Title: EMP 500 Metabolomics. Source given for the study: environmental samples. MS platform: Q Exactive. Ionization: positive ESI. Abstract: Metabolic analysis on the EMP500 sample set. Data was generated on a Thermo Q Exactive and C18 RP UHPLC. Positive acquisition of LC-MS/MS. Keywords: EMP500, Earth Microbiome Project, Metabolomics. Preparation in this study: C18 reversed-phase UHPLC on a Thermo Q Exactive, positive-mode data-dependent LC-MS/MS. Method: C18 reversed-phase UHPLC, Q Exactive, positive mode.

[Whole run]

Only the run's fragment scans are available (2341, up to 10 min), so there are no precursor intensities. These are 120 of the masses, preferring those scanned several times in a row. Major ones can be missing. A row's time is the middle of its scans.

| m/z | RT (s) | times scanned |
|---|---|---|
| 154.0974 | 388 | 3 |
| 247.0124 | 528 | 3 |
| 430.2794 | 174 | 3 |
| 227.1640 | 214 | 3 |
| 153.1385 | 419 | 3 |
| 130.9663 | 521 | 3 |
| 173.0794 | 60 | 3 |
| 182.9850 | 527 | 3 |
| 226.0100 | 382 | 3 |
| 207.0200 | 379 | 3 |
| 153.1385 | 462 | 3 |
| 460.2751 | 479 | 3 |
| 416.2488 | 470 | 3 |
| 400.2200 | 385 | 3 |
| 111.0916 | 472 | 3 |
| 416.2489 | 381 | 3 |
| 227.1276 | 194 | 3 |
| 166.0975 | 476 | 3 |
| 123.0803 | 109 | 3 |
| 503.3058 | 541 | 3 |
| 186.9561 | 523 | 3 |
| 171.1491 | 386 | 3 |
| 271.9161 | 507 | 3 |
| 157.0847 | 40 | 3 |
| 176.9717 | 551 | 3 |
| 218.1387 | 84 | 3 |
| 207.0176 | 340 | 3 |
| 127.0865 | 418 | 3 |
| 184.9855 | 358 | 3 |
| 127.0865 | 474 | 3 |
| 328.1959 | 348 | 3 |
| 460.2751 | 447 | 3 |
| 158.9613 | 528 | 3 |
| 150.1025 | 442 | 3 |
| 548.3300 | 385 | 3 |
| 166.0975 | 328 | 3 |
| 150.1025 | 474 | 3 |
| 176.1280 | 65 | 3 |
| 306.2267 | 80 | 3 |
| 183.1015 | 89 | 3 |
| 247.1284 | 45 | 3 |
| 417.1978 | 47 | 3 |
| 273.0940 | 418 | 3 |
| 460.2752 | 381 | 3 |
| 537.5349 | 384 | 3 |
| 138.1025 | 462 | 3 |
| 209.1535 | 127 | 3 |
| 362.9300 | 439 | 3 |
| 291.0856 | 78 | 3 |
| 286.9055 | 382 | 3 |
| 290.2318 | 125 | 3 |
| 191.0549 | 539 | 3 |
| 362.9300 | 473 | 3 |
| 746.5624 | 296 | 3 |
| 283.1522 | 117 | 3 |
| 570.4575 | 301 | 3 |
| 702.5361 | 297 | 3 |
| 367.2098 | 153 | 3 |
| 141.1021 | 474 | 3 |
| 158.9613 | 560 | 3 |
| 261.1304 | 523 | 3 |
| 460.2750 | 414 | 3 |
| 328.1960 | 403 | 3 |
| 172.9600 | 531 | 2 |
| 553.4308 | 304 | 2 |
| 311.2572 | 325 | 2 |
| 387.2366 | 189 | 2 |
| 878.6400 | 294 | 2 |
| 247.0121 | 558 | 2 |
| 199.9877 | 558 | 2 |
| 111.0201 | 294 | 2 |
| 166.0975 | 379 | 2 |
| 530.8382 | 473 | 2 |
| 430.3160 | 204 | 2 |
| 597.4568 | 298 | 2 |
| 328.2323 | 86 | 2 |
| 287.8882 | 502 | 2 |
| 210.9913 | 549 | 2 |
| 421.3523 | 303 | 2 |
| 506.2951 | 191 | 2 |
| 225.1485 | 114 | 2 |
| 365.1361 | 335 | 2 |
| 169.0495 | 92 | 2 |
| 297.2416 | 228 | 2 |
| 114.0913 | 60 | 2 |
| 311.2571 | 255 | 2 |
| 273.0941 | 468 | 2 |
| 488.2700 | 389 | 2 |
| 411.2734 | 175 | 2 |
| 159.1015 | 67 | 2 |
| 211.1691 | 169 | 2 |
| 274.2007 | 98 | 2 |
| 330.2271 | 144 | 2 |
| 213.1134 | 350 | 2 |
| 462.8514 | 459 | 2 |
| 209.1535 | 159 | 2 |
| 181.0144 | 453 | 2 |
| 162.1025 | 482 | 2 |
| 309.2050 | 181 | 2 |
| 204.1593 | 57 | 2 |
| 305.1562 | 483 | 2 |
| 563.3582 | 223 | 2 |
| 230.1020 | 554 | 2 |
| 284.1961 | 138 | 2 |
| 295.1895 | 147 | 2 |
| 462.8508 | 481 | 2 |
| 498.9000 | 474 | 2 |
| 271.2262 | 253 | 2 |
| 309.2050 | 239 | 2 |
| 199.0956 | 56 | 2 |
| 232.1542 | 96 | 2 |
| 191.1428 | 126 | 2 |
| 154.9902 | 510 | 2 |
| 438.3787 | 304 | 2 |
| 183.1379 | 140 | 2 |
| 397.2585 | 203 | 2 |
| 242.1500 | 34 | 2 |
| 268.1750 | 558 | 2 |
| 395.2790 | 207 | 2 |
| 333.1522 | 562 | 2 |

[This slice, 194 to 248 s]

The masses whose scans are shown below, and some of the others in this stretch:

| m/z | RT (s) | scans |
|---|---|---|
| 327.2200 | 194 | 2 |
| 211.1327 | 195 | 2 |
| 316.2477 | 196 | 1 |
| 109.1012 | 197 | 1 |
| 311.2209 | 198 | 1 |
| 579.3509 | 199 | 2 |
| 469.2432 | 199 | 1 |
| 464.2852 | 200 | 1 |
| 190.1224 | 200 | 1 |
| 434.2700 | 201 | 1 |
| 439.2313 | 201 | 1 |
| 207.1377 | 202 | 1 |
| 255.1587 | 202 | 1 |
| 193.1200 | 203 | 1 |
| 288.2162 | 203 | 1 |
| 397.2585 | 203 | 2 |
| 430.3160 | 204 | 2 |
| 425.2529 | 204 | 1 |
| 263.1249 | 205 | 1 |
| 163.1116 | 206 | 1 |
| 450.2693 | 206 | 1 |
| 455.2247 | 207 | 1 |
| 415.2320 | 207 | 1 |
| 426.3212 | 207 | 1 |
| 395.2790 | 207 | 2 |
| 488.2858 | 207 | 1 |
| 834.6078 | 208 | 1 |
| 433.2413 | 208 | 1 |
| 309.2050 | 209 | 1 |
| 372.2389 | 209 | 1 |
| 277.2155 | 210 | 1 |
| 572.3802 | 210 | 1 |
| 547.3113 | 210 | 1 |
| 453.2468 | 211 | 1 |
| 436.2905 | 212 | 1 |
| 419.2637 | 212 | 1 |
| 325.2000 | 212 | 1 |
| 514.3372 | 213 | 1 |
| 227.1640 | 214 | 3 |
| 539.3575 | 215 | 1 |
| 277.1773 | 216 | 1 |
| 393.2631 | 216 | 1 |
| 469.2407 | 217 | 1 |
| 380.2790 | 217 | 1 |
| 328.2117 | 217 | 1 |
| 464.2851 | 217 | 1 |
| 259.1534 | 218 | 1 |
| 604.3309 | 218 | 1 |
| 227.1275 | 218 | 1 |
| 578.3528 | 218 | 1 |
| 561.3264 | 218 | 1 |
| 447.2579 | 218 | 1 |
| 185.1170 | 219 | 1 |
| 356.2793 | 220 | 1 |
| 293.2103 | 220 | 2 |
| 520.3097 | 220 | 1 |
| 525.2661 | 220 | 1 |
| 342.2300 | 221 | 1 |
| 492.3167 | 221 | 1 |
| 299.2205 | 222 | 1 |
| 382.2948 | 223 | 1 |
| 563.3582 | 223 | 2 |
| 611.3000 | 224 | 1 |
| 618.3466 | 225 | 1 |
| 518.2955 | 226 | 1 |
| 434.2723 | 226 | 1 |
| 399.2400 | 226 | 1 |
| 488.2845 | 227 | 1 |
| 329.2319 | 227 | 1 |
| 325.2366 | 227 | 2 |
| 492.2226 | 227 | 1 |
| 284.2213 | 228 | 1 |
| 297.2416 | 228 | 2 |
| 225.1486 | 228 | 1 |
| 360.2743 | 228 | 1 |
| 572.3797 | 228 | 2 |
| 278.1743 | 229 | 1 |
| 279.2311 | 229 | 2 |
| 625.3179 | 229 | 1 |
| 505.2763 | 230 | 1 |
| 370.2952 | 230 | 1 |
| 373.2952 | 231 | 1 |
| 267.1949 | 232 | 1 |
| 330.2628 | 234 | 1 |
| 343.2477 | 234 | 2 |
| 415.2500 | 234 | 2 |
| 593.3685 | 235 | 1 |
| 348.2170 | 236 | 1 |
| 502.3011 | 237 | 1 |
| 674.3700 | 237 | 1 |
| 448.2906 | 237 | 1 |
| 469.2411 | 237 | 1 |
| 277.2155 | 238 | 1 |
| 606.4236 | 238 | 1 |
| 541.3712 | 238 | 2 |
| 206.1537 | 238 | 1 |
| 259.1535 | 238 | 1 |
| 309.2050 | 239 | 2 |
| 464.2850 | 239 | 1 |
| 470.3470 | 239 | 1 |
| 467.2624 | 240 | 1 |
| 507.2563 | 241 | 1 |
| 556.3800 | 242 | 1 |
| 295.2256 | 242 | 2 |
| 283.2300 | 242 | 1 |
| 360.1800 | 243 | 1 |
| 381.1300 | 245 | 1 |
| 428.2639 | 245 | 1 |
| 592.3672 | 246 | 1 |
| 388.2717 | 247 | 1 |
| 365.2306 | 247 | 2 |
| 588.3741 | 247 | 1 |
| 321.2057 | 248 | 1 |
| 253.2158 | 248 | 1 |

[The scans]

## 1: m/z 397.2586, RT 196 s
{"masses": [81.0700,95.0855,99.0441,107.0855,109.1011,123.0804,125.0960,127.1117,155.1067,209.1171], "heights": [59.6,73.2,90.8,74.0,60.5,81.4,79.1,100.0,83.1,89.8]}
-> Ion formula probably C22H37O6+. Another ion of the same compound would help confirm this.
Peak assignments: 81.0700 C6H9+; 95.0855 C7H11+; 99.0441 C5H7O2+; 107.0855 C8H11+; 109.1011 C8H13+; 123.0804 C8H11O+; 125.0960 C8H13O+; 127.1117 C8H15O+; 155.1067 C9H15O2+; 209.1171 C12H17O3+

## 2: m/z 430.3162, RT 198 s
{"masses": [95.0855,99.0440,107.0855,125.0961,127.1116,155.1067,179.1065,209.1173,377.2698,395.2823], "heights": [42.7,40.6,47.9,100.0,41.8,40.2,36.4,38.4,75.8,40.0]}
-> C23H44NO6+; most likely C23H40O6 as [M+NH4]+. No structure assigned.
Peak assignments: 95.0855 C7H11+; 99.0440 C5H7O2+; 107.0855 C8H11+; 125.0961 C8H13O+; 127.1116 C8H15O+; 155.1067 C9H15O2+; 179.1065 C11H15O2+; 209.1173 C12H17O3+; 377.2698 C23H37O4+ (loss of 2 H2O + NH3)

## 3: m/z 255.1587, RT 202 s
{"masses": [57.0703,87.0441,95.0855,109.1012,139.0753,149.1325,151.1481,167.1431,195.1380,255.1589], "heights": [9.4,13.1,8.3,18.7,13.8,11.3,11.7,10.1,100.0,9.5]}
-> Ion formula C14H23O4+; adduct and structure open.
Peak assignments: 57.0703 C4H9+; 87.0441 C4H7O2+; 95.0855 C7H11+; 109.1012 C8H13+; 139.0753 C8H11O2+; 149.1325 C11H17+; 151.1481 C11H19+; 167.1431 C11H19O+ (loss of C3H4O3); 195.1380 C12H19O2+ (loss of C2H4O2); 255.1589 C14H23O4+ precursor

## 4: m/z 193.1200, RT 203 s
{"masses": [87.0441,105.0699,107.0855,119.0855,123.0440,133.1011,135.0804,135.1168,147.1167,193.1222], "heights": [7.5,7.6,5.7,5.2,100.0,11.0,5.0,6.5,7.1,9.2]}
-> Ion formula C12H17O2+; adduct and structure open.
Peak assignments: 87.0441 C4H7O2+; 105.0699 C8H9+ (loss of C4H8O2); 107.0855 C8H11+ (loss of C4H6O2); 119.0855 C9H11+ (loss of C3H6O2); 123.0440 C7H7O2+ (loss of C5H10); 133.1011 C10H13+ (loss of C2H4O2); 135.0804 C9H11O+ (loss of C3H6O); 135.1168 C10H15+ (loss of C2H2O2); 147.1167 C11H15+ (loss of CH2O2); 193.1222 C12H17O2+ precursor

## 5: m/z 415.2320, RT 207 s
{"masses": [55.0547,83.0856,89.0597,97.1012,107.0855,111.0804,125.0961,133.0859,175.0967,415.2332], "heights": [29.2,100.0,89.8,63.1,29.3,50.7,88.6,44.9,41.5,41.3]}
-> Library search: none. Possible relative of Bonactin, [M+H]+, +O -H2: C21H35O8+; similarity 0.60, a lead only. Tentative formulas, best first: C21H35O8+, score 0.78. If C21H35O8+: fragments: 175.0967 C8H15O4+, 133.0859 C6H13O3+, 125.0961 C8H13O+, 111.0804 C7H11O+, 107.0855 C8H11+, 97.1012 C7H13+, 89.0597 C4H9O2+, 83.0856 C6H11+, 55.0547 C4H7+.

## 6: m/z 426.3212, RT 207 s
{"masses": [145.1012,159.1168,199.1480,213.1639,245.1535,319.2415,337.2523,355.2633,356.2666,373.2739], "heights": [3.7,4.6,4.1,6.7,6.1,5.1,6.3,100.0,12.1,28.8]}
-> Level 2: cholic acid | C24H40O5 | [M+NH4]+ | C1CC2(C)C(CC1O)CC(O)C1C2CC(O)C2(C)C(C(C)CCC(=O)O)CCC12. Compound class: Lipids and lipid-like molecules > Steroids and steroid derivatives.
Peak assignments: 145.1012 C11H13+; 159.1168 C12H15+; 199.1480 C15H19+; 213.1639 C16H21+; 337.2523 C24H33O+; 355.2633 C24H35O2+; 373.2739 C24H37O3+ (loss of 2 H2O + NH3)

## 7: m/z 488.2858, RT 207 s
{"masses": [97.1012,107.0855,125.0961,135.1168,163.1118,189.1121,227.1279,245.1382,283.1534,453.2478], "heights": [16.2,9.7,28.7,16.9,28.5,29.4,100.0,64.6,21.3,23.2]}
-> Ion formula probably C24H42NO9+. Another ion of the same compound would help confirm this.
Peak assignments: 97.1012 C7H13+; 107.0855 C8H11+; 125.0961 C8H13O+; 135.1168 C10H15+; 163.1118 C11H15O+; 189.1121 C9H17O4+; 227.1279 C12H19O4+; 245.1382 C12H21O5+; 283.1534 C15H23O5+; 453.2478 C24H37O8+ (loss of H2O + NH3)

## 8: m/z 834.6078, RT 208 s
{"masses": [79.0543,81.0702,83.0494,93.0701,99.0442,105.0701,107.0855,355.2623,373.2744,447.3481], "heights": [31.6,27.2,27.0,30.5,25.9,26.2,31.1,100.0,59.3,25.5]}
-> Appears at about the same time as scan 6, and the two masses fit one molecule, C24H40O5, as [M+NH4]+ there and [2M+NH4]+ here. So this ion is probably C48H84NO10+.
Peak assignments: 79.0543 C6H7+; 81.0702 C6H9+; 83.0494 C5H7O+; 93.0701 C7H9+; 99.0442 C5H7O2+; 105.0701 C8H9+; 107.0855 C8H11+; 355.2623 C24H35O2+; 373.2744 C24H37O3+; 447.3481 C28H47O4+

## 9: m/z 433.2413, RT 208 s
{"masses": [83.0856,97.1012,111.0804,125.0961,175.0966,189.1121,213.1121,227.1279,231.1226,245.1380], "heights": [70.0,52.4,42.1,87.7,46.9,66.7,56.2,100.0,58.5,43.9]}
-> Ion formula probably C21H37O9+.
Peak assignments: 83.0856 C6H11+; 97.1012 C7H13+; 111.0804 C7H11O+; 125.0961 C8H13O+; 175.0966 C8H15O4+; 189.1121 C9H17O4+; 213.1121 C11H17O4+; 227.1279 C12H19O4+; 231.1226 C11H19O5+; 245.1380 C12H21O5+

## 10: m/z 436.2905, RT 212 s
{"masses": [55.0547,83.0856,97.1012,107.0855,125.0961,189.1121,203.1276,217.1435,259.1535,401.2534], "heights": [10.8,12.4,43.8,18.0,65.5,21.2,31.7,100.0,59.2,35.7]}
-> C21H42NO8+; most likely C21H38O8 as [M+NH4]+. No structure assigned.
Peak assignments: 55.0547 C4H7+; 83.0856 C6H11+; 97.1012 C7H13+; 107.0855 C8H11+; 125.0961 C8H13O+; 189.1121 C9H17O4+; 203.1276 C10H19O4+; 217.1435 C11H21O4+; 259.1535 C13H23O5+; 401.2534 C21H37O7+ (loss of H2O + NH3)

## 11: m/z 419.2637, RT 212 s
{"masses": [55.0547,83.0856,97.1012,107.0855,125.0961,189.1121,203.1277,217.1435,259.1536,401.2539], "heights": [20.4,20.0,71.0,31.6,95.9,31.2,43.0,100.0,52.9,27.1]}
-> Appears at about the same time as scan 10, and together they fit one molecule, C21H38O8, as [M+NH4]+ there and [M+H]+ here. So this ion is probably C21H39O8+.
Peak assignments: 55.0547 C4H7+; 83.0856 C6H11+; 97.1012 C7H13+; 107.0855 C8H11+; 125.0961 C8H13O+; 189.1121 C9H17O4+; 203.1277 C10H19O4+; 217.1435 C11H21O4+; 259.1536 C13H23O5+; 401.2539 C21H37O7+ (loss of H2O)

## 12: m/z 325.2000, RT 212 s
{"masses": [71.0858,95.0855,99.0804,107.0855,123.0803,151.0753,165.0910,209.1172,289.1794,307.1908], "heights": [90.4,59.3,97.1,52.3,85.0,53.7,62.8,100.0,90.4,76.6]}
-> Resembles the [M+H-H2O]+ spectrum of FA 18:3;O2 (m/z 293.2111); the precursor differs by +O2. Ion formula C18H29O5+. The scaffold is a hypothesis.
Peak assignments: 95.0855 C7H11+; 107.0855 C8H11+; 123.0803 C8H11O+; 151.0753 C9H11O2+; 165.0910 C10H13O2+; 209.1172 C12H17O3+; 307.1908 C18H27O4+ (loss of H2O)

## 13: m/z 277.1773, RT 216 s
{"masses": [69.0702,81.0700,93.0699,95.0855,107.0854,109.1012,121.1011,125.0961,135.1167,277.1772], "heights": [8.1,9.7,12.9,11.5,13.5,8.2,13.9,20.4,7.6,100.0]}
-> Ion formula C15H26NaO3+; adduct and structure open. Another ion of the same compound would help confirm this.
Peak assignments: 69.0702 C5H9+; 81.0700 C6H9+; 93.0699 C7H9+; 95.0855 C7H11+; 107.0854 C8H11+; 109.1012 C8H13+; 121.1011 C9H13+; 125.0961 C8H13O+; 135.1167 C10H15+; 277.1772 C15H26NaO3+ precursor

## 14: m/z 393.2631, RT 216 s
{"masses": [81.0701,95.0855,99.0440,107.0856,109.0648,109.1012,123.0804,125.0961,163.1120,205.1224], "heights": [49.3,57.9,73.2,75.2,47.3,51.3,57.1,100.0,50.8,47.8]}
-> Ion formula C23H37O5+; adduct and structure open. A better scan would help confirm this.
Peak assignments: 81.0701 C6H9+; 95.0855 C7H11+; 99.0440 C5H7O2+; 107.0856 C8H11+; 109.0648 C7H9O+; 109.1012 C8H13+; 123.0804 C8H11O+; 125.0961 C8H13O+; 163.1120 C11H15O+; 205.1224 C13H17O2+

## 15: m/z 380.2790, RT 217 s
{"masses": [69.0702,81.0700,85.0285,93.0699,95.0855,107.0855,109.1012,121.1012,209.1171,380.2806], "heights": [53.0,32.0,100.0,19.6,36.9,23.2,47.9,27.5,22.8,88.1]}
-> Lipid: CAR 15:3 (C22H37NO4, [M+H]+).
Peak assignments: 69.0702 C5H9+; 81.0700 C6H9+; 85.0285 C4H5O2+; 93.0699 C7H9+; 95.0855 C7H11+; 107.0855 C8H11+; 109.1012 C8H13+; 121.1012 C9H13+; 209.1171 C12H17O3+; 380.2806 C22H38NO4+ precursor

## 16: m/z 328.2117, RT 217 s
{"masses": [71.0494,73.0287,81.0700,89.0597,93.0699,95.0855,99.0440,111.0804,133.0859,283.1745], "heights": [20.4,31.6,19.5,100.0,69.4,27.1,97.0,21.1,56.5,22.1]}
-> Ion formula C17H30NO5+; adduct and structure open.
Peak assignments: 71.0494 C4H7O+; 73.0287 C3H5O2+; 81.0700 C6H9+; 93.0699 C7H9+; 95.0855 C7H11+; 99.0440 C5H7O2+; 111.0804 C7H11O+

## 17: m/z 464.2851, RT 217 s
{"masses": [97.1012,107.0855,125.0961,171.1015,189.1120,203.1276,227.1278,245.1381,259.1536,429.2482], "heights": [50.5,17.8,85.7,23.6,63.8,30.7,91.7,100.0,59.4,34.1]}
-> C22H42NO9+; most likely C22H38O9 as [M+NH4]+. No structure assigned.
Peak assignments: 97.1012 C7H13+; 107.0855 C8H11+; 125.0961 C8H13O+; 171.1015 C9H15O3+; 189.1120 C9H17O4+; 203.1276 C10H19O4+; 227.1278 C12H19O4+; 245.1381 C12H21O5+; 259.1536 C13H23O5+; 429.2482 C22H37O8+ (loss of H2O + NH3)
Chance of each structure for C22H38O9 [M+NH4]+: COC(=O)CCCCCCCC(=O)OCC(O)COC(=O)CCCCCCCC(=O)O (in silico) (0.05); COC(=O)CCCCCCCC(=O)OC(CO)COC(=O)CCCCCCCC(=O)O (in silico) (0.04); COC(=O)CCCCCCCC(=O)OCC(CO)OC(=O)CCCCCCCC(=O)O (in silico) (0.04); none of these (0.87)

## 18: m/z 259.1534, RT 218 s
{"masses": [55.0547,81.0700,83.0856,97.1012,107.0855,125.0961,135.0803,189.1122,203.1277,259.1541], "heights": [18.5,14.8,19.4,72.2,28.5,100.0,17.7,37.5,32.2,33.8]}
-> C13H23O5+; most likely C13H22O5 as [M+H]+. No structure assigned.
Peak assignments: 55.0547 C4H7+; 81.0700 C6H9+; 83.0856 C6H11+; 97.1012 C7H13+; 107.0855 C8H11+; 125.0961 C8H13O+; 135.0803 C9H11O+; 189.1122 C9H17O4+ (loss of C4H6O); 203.1277 C10H19O4+ (loss of C3H4O); 259.1541 C13H23O5+ precursor
Chance of each structure for C13H22O5 [M+H]+: COC(=O)CCCCCCCC(=O)OCC1CO1 (in silico) (0.05); 9-[(3-methyloxiran-2-yl)methoxy]-9-oxononanoic acid, CC1OC1COC(=O)CCCCCCCC(=O)O (0.04); 10-(oxiran-2-ylmethoxy)-10-oxodecanoic acid, O=C(O)CCCCCCCCC(=O)OCC1CO1 (0.03); none of these (0.88)

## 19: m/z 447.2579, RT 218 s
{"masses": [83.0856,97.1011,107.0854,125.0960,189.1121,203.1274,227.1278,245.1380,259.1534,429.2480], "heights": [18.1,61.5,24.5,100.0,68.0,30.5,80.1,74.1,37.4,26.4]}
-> Appears at about the same time as scan 17, and together they fit one molecule, C22H38O9, as [M+NH4]+ there and [M+H]+ here. So this ion is probably C22H39O9+.
Peak assignments: 83.0856 C6H11+; 97.1011 C7H13+; 107.0854 C8H11+; 125.0960 C8H13O+; 189.1121 C9H17O4+; 203.1274 C10H19O4+; 227.1278 C12H19O4+; 245.1380 C12H21O5+; 259.1534 C13H23O5+; 429.2480 C22H37O8+ (loss of H2O)

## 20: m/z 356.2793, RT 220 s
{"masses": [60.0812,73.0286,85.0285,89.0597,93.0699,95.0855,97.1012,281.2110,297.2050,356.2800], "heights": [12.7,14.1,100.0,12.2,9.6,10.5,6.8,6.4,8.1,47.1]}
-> Level 3: CAR 13:1 | C20H37NO4 | [M+H]+.
Peak assignments: 60.0812 C3H10N+; 73.0286 C3H5O2+; 85.0285 C4H5O2+; 93.0699 C7H9+; 95.0855 C7H11+; 97.1012 C7H13+; 281.2110 C17H29O3+ (loss of C3H9NO); 297.2050 C17H29O4+ (loss of C3H9N); 356.2800 C20H38NO4+ precursor

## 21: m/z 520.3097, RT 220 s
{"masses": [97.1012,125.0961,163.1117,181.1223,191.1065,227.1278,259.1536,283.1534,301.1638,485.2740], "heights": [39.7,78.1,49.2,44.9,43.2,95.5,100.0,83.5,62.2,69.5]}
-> Ion formula probably C25H46NO10+. Another ion of the same compound would help confirm this.
Peak assignments: 97.1012 C7H13+; 125.0961 C8H13O+; 163.1117 C11H15O+; 181.1223 C11H17O2+; 191.1065 C12H15O2+; 227.1278 C12H19O4+; 259.1536 C13H23O5+; 283.1534 C15H23O5+; 301.1638 C15H25O6+; 485.2740 C25H41O9+ (loss of H2O + NH3)

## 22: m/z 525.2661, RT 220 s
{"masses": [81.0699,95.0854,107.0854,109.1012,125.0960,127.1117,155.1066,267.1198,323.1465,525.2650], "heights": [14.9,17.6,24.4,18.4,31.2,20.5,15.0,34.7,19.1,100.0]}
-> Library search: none. Tentative formulas, best first: C22H41N2O12+, score 0.31. Low-mass fragments fit 127.1117 C8H15O+, 109.1012 C8H13+, 107.0854 C8H11+, 95.0854 C7H11+, 81.0699 C6H9+.

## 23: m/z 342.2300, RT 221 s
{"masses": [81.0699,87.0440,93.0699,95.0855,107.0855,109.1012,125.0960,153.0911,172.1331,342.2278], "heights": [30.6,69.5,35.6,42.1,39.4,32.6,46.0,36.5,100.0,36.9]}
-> Ion formula probably C18H32NO5+.
Peak assignments: 81.0699 C6H9+; 87.0440 C4H7O2+; 93.0699 C7H9+; 95.0855 C7H11+; 107.0855 C8H11+; 109.1012 C8H13+; 125.0960 C8H13O+; 153.0911 C9H13O2+; 172.1331 C9H18NO2+; 342.2278 C18H32NO5+ precursor

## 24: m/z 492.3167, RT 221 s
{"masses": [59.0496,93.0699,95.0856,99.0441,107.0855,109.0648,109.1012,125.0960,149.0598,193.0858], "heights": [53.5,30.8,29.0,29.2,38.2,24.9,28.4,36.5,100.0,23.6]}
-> C24H46NO9+; most likely C24H42O9 as [M+NH4]+. No structure assigned.
Peak assignments: 59.0496 C3H7O+; 93.0699 C7H9+; 95.0856 C7H11+; 99.0441 C5H7O2+; 107.0855 C8H11+; 109.0648 C7H9O+; 109.1012 C8H13+; 125.0960 C8H13O+; 149.0598 C9H9O2+; 193.0858 C11H13O3+

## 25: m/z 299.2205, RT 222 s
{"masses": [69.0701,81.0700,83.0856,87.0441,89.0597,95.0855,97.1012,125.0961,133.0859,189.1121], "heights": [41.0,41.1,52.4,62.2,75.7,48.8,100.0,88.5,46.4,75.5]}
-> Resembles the [M+H]+ spectrum of FA 18:2;O (m/z 297.2424); the precursor differs by +O -CH2. Ion C17H31O4+, neutral C17H30O4. The formula is firmer than the structure.
Peak assignments: 69.0701 C5H9+; 81.0700 C6H9+; 83.0856 C6H11+; 87.0441 C4H7O2+; 95.0855 C7H11+; 97.1012 C7H13+; 125.0961 C8H13O+; 189.1121 C9H17O4+

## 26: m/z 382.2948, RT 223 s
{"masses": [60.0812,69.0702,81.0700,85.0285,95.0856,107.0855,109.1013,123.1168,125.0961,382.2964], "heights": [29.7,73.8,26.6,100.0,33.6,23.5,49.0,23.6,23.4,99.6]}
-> Ion formula probably C22H40NO4+.
Peak assignments: 60.0812 C3H10N+; 69.0702 C5H9+; 81.0700 C6H9+; 85.0285 C4H5O2+; 95.0856 C7H11+; 107.0855 C8H11+; 109.1013 C8H13+; 123.1168 C9H15+; 125.0961 C8H13O+; 382.2964 C22H40NO4+ precursor

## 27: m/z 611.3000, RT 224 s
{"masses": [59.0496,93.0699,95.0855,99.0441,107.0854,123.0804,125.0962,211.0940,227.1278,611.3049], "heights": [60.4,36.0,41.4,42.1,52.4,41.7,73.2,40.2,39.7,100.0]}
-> Ion formula probably C29H48NaO12+.
Peak assignments: 59.0496 C3H7O+; 93.0699 C7H9+; 95.0855 C7H11+; 99.0441 C5H7O2+; 107.0854 C8H11+; 123.0804 C8H11O+; 125.0962 C8H13O+; 211.0940 C9H16NaO4+; 227.1278 C12H19O4+; 611.3049 C29H48NaO12+ precursor

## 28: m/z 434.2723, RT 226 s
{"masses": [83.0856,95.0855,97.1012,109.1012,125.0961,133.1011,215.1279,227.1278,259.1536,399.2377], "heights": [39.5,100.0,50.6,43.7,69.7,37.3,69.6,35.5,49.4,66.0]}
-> Ion formula probably C21H40NO8+.
Peak assignments: 83.0856 C6H11+; 95.0855 C7H11+; 97.1012 C7H13+; 109.1012 C8H13+; 125.0961 C8H13O+; 133.1011 C10H13+; 215.1279 C11H19O4+; 227.1278 C12H19O4+; 259.1536 C13H23O5+; 399.2377 C21H35O7+ (loss of H2O + NH3)

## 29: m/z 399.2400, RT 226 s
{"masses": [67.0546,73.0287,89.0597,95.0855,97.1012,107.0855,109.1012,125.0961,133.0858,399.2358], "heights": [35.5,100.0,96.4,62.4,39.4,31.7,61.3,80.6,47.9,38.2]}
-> C21H35O7+; most likely C21H34O7 as [M+H]+. No structure assigned.
Peak assignments: 67.0546 C5H7+; 73.0287 C3H5O2+; 89.0597 C4H9O2+; 95.0855 C7H11+; 97.1012 C7H13+; 107.0855 C8H11+; 109.1012 C8H13+; 125.0961 C8H13O+; 133.0858 C6H13O3+; 399.2358 C21H35O7+ precursor

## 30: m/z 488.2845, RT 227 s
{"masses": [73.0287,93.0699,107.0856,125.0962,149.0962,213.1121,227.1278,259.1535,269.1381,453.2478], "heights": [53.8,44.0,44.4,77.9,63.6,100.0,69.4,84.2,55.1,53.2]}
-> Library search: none. Tentative formulas, best first: C24H42NO9+, score 0.76. If right, neutral C24H38O9, [M+NH4]+. If C24H42NO9+: peaks explained: 453.2478 C24H37O8+, 269.1381 C14H21O5+, 259.1535 C13H23O5+, 227.1278 C12H19O4+, 213.1121 C11H17O4+, 149.0962 C10H13O+, 125.0962 C8H13O+, 107.0856 C8H11+, 93.0699 C7H9+, 73.0287 C3H5O2+. Precursor loses H2O + NH3 to 453.2478.

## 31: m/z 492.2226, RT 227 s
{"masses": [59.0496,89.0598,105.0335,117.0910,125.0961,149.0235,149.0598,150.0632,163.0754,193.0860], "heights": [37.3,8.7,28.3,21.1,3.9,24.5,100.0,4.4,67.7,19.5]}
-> C25H34NO9+; most likely C25H30O9 as [M+NH4]+. No structure assigned. Likely class: Benzene and substituted derivatives.
Peak assignments: 59.0496 C3H7O+; 89.0598 C4H9O2+; 105.0335 C7H5O+; 117.0910 C6H13O2+; 149.0235 C8H5O3+; 149.0598 C9H9O2+; 163.0754 C10H11O2+; 193.0860 C11H13O3+

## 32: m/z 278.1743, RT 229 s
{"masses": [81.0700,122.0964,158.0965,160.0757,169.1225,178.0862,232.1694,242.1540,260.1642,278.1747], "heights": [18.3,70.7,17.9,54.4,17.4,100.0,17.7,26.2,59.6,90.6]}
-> C16H24NO3+; most likely C16H23NO3 as [M+H]+. No structure assigned.
Peak assignments: 81.0700 C6H9+; 122.0964 C8H12N+; 158.0965 C11H12N+; 160.0757 C10H10NO+; 169.1225 C10H17O2+; 178.0862 C10H12NO2+; 232.1694 C15H22NO+ (loss of CH2O2); 242.1540 C16H20NO+ (loss of 2 H2O); 260.1642 C16H22NO2+ (loss of H2O); 278.1747 C16H24NO3+ precursor

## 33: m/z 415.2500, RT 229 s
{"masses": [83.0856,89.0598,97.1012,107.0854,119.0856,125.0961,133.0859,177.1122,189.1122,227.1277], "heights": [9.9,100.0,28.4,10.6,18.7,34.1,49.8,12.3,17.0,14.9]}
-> Ion formula probably C25H35O5+. A better scan would help confirm this.
Peak assignments: 83.0856 C6H11+; 97.1012 C7H13+; 107.0854 C8H11+; 119.0856 C9H11+; 125.0961 C8H13O+; 189.1122 C9H17O4+; 227.1277 C12H19O4+

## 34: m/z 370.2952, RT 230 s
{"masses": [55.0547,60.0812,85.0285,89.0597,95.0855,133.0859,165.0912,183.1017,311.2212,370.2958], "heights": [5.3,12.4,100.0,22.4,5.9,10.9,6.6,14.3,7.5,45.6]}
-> [M+H]+ of CAR 14:1, C21H39NO4 (rule-based lipid annotation).
Peak assignments: 55.0547 C4H7+; 60.0812 C3H10N+; 85.0285 C4H5O2+; 95.0855 C7H11+; 165.0912 C10H13O2+; 183.1017 C10H15O3+; 311.2212 C18H31O4+ (loss of C3H9N); 370.2958 C21H40NO4+ precursor

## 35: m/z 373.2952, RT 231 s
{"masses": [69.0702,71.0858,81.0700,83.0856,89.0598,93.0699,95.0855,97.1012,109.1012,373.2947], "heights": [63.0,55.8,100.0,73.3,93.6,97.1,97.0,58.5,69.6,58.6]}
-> Tentatively the lipid MG 18:1;O (C21H40O5, [M+H]+).
Peak assignments: 69.0702 C5H9+; 71.0858 C5H11+; 81.0700 C6H9+; 83.0856 C6H11+; 93.0699 C7H9+; 95.0855 C7H11+; 97.1012 C7H13+; 109.1012 C8H13+; 373.2947 C21H41O5+ precursor

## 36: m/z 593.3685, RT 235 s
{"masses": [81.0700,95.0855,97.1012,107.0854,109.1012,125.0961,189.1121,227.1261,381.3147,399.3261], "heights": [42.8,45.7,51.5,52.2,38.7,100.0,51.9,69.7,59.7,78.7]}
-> Ion formula probably C33H53O9+.
Peak assignments: 81.0700 C6H9+; 95.0855 C7H11+; 97.1012 C7H13+; 107.0854 C8H11+; 109.1012 C8H13+; 125.0961 C8H13O+; 189.1121 C9H17O4+; 381.3147 C27H41O+; 399.3261 C27H43O2+

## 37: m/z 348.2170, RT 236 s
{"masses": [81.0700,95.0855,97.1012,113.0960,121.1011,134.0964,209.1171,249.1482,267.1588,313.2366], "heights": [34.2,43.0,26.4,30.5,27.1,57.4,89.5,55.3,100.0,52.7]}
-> Ion formula probably C20H30NO4+.
Peak assignments: 81.0700 C6H9+; 95.0855 C7H11+; 97.1012 C7H13+; 113.0960 C7H13O+; 121.1011 C9H13+; 134.0964 C9H12N+; 209.1171 C12H17O3+; 249.1482 C15H21O3+ (loss of C5H9NO); 267.1588 C15H23O4+ (loss of C5H7N)

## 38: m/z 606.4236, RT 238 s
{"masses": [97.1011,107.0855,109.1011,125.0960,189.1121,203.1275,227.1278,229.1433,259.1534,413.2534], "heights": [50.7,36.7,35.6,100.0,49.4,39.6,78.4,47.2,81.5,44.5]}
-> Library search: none. No confident formula. Low-mass fragments fit 109.1011 C8H13+, 107.0855 C8H11+, 97.1011 C7H13+.

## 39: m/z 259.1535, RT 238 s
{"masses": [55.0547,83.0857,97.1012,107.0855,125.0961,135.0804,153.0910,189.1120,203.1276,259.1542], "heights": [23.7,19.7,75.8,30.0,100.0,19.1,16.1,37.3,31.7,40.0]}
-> C13H23O5+; most likely C13H22O5 as [M+H]+. No structure assigned.
Peak assignments: 55.0547 C4H7+; 83.0857 C6H11+; 97.1012 C7H13+; 107.0855 C8H11+; 125.0961 C8H13O+; 135.0804 C9H11O+; 153.0910 C9H13O2+; 189.1120 C9H17O4+ (loss of C4H6O); 203.1276 C10H19O4+ (loss of C3H4O); 259.1542 C13H23O5+ precursor
Chance of each structure for C13H22O5 [M+H]+: COC(=O)CCCCCCCC(=O)OCC1CO1 (in silico) (0.05); 9-[(3-methyloxiran-2-yl)methoxy]-9-oxononanoic acid, CC1OC1COC(=O)CCCCCCCC(=O)O (0.04); 10-(oxiran-2-ylmethoxy)-10-oxodecanoic acid, O=C(O)CCCCCCCCC(=O)OCC1CO1 (0.03); none of these (0.88)

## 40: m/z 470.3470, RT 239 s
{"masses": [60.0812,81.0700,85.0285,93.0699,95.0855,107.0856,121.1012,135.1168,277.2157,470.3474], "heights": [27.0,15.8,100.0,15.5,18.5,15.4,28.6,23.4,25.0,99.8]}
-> Fragments are those of a acylcarnitine. Mass fits CAR 19:2;O2, C26H47NO6, as [M+H]+.
Peak assignments: 60.0812 C3H10N+; 81.0700 C6H9+; 85.0285 C4H5O2+; 93.0699 C7H9+; 95.0855 C7H11+; 107.0856 C8H11+; 121.1012 C9H13+; 135.1168 C10H15+; 277.2157 C18H29O2+; 470.3474 C26H48NO6+ precursor

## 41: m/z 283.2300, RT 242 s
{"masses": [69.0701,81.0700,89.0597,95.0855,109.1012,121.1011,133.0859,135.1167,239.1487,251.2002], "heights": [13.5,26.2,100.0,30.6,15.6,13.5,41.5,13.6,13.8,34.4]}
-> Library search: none. No confident formula. Low-mass fragments fit 81.0700 C6H9+, 69.0701 C5H9+.

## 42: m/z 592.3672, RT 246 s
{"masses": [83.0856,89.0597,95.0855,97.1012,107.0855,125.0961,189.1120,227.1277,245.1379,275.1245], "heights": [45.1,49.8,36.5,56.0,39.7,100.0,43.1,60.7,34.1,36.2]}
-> C29H54NO11+; most likely C29H50O11 as [M+NH4]+. No structure assigned.
Peak assignments: 83.0856 C6H11+; 89.0597 C4H9O2+; 95.0855 C7H11+; 97.1012 C7H13+; 107.0855 C8H11+; 125.0961 C8H13O+; 189.1120 C9H17O4+; 227.1277 C12H19O4+; 245.1379 C12H21O5+

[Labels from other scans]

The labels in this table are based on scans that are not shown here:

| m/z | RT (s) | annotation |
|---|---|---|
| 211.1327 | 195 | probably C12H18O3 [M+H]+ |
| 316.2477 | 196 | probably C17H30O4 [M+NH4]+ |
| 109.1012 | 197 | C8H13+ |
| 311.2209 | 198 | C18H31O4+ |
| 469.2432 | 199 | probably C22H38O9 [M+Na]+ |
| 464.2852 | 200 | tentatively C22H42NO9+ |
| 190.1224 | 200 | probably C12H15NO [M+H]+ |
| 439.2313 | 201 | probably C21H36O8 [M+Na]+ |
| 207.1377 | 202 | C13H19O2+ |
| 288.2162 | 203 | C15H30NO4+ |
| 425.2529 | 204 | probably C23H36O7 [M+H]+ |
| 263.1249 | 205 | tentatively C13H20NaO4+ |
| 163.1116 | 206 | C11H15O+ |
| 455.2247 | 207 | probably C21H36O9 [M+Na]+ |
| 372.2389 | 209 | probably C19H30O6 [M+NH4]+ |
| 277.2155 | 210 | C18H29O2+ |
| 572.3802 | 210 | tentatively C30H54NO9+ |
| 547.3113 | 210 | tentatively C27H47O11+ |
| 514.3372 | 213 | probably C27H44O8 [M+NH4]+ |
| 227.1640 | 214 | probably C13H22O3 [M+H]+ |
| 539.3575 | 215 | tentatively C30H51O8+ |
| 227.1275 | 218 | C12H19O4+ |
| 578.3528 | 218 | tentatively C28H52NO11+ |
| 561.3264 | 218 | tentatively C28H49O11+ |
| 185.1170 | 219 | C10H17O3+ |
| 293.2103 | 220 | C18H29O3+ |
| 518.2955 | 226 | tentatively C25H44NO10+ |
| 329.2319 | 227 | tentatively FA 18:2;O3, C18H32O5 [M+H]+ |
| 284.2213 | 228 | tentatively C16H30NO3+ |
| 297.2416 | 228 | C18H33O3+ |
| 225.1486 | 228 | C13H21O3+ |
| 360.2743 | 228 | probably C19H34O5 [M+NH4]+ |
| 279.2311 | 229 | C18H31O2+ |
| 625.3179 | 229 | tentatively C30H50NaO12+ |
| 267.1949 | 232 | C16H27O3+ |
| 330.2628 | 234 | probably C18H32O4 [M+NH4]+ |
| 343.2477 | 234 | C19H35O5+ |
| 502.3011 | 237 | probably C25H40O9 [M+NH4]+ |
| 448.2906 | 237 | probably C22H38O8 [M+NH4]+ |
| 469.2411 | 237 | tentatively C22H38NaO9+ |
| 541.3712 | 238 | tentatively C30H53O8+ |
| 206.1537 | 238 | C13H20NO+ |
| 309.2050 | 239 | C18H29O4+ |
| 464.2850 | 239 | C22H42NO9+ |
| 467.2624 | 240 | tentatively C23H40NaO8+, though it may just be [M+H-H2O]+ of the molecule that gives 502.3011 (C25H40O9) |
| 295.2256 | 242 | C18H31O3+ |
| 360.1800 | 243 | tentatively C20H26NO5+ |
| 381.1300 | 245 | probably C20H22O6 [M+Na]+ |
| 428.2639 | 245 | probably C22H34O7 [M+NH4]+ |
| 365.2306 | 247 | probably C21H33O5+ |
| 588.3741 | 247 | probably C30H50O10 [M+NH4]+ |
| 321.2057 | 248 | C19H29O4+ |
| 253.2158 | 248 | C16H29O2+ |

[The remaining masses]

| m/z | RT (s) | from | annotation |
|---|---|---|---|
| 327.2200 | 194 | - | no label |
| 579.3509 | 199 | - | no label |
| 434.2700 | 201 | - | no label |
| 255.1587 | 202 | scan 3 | C14H23O4+ |
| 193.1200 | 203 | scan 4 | C12H17O2+ |
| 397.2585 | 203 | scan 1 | tentatively C22H37O6+ |
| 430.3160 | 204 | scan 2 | probably C23H40O6 [M+NH4]+ |
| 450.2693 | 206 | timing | probably [M+NH4]+ of the molecule that gives 455.2247 (C21H36O9) |
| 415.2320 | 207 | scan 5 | no label |
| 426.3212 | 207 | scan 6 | putatively cholic acid, C24H40O5 [M+NH4]+ |
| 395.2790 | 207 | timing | probably [M+H-H2O]+ of the molecule that gives 430.3160 (C23H40O6) |
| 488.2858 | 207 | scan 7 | tentatively C24H42NO9+ |
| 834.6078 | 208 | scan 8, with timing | probably [2M+NH4]+ of the molecule that gives 426.3212 (putatively cholic acid) |
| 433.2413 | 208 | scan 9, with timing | probably [M+H]+ of the molecule that gives 455.2247 (C21H36O9) |
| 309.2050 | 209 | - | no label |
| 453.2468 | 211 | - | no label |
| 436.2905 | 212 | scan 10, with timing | probably [M+NH4]+ of the molecule that gives 419.2637 (C21H38O8) |
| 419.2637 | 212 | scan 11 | probably C21H38O8 [M+H]+ |
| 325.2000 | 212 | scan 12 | C18H29O5+ |
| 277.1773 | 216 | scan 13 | probably C15H26NaO3+ |
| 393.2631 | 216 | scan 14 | probably C23H37O5+ |
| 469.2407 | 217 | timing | probably [M+Na]+ of the molecule that gives 447.2579 (C22H38O9) |
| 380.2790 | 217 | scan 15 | CAR 15:3, C22H37NO4 [M+H]+ |
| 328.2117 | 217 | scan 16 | C17H30NO5+ |
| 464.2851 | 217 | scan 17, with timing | probably [M+NH4]+ of the molecule that gives 447.2579 (C22H38O9) |
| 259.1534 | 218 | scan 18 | probably C13H22O5 [M+H]+ |
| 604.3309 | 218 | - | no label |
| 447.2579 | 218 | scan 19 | probably C22H38O9 [M+H]+ |
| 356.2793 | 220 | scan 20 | CAR 13:1, C20H37NO4 [M+H]+ |
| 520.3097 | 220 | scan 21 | tentatively C25H46NO10+ |
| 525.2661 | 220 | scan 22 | no label |
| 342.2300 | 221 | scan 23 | tentatively C18H32NO5+ |
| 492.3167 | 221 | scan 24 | probably C24H42O9 [M+NH4]+ |
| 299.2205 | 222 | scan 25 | probably C17H30O4 [M+H]+ |
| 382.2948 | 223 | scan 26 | tentatively C22H40NO4+ |
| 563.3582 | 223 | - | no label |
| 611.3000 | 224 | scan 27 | tentatively C29H48NaO12+ |
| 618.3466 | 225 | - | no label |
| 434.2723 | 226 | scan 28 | tentatively C21H40NO8+ |
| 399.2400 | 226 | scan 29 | probably C21H34O7 [M+H]+ |
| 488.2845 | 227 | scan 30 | no label |
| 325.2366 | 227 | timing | probably [M+H-H2O]+ of the molecule that gives 360.2743 (C19H34O5) |
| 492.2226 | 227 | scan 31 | probably C25H30O9 [M+NH4]+ |
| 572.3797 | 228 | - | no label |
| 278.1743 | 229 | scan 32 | probably C16H23NO3 [M+H]+ |
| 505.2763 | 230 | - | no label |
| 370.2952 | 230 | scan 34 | CAR 14:1, C21H39NO4 [M+H]+ |
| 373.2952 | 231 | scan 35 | tentatively MG 18:1;O, C21H40O5 [M+H]+ |
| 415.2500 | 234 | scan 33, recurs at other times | tentatively C25H35O5+ (perhaps background, or a peak's tail) |
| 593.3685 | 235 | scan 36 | tentatively C33H53O9+ |
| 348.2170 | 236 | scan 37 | tentatively C20H30NO4+ |
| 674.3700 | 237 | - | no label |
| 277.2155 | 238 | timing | probably [M+H-2H2O]+ of the molecule that gives 330.2628 (C18H32O4) |
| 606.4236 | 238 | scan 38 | no label |
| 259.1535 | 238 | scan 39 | probably C13H22O5 [M+H]+ |
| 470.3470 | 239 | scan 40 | CAR 19:2;O2, C26H47NO6 [M+H]+ |
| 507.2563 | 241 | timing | probably [M+Na]+ of the molecule that gives 502.3011 (C25H40O9) |
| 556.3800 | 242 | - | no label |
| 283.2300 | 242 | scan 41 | no label |
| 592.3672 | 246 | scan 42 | probably C29H50O11 [M+NH4]+ |
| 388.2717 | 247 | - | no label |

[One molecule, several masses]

- At 204 s, 2 masses probably come from one molecule, C23H40O6: 430.3160 [M+NH4]+ and 395.2790 [M+H-H2O]+.
- At 207 s, 3 masses probably come from one molecule, C21H36O9: 455.2247 [M+Na]+, 433.2413 [M+H]+ and 450.2693 [M+NH4]+.
- At 207 s, 2 masses probably come from one molecule, putatively cholic acid (C24H40O5): 426.3212 [M+NH4]+ and 834.6078 [2M+NH4]+.
- At 212 s, 2 masses probably come from one molecule, C21H38O8: 419.2637 [M+H]+ and 436.2905 [M+NH4]+.
- At 218 s, 3 masses probably come from one molecule, C22H38O9: 447.2579 [M+H]+, 469.2407 [M+Na]+ and 464.2851 [M+NH4]+.
- At 228 s, 2 masses probably come from one molecule, C19H34O5: 360.2743 [M+NH4]+ and 325.2366 [M+H-H2O]+.
- At 234 s, 2 masses probably come from one molecule, C18H32O4: 330.2628 [M+NH4]+ and 277.2155 [M+H-2H2O]+.
- At 237 s, 2 masses probably come from one molecule, C25H40O9: 502.3011 [M+NH4]+ and 507.2563 [M+Na]+.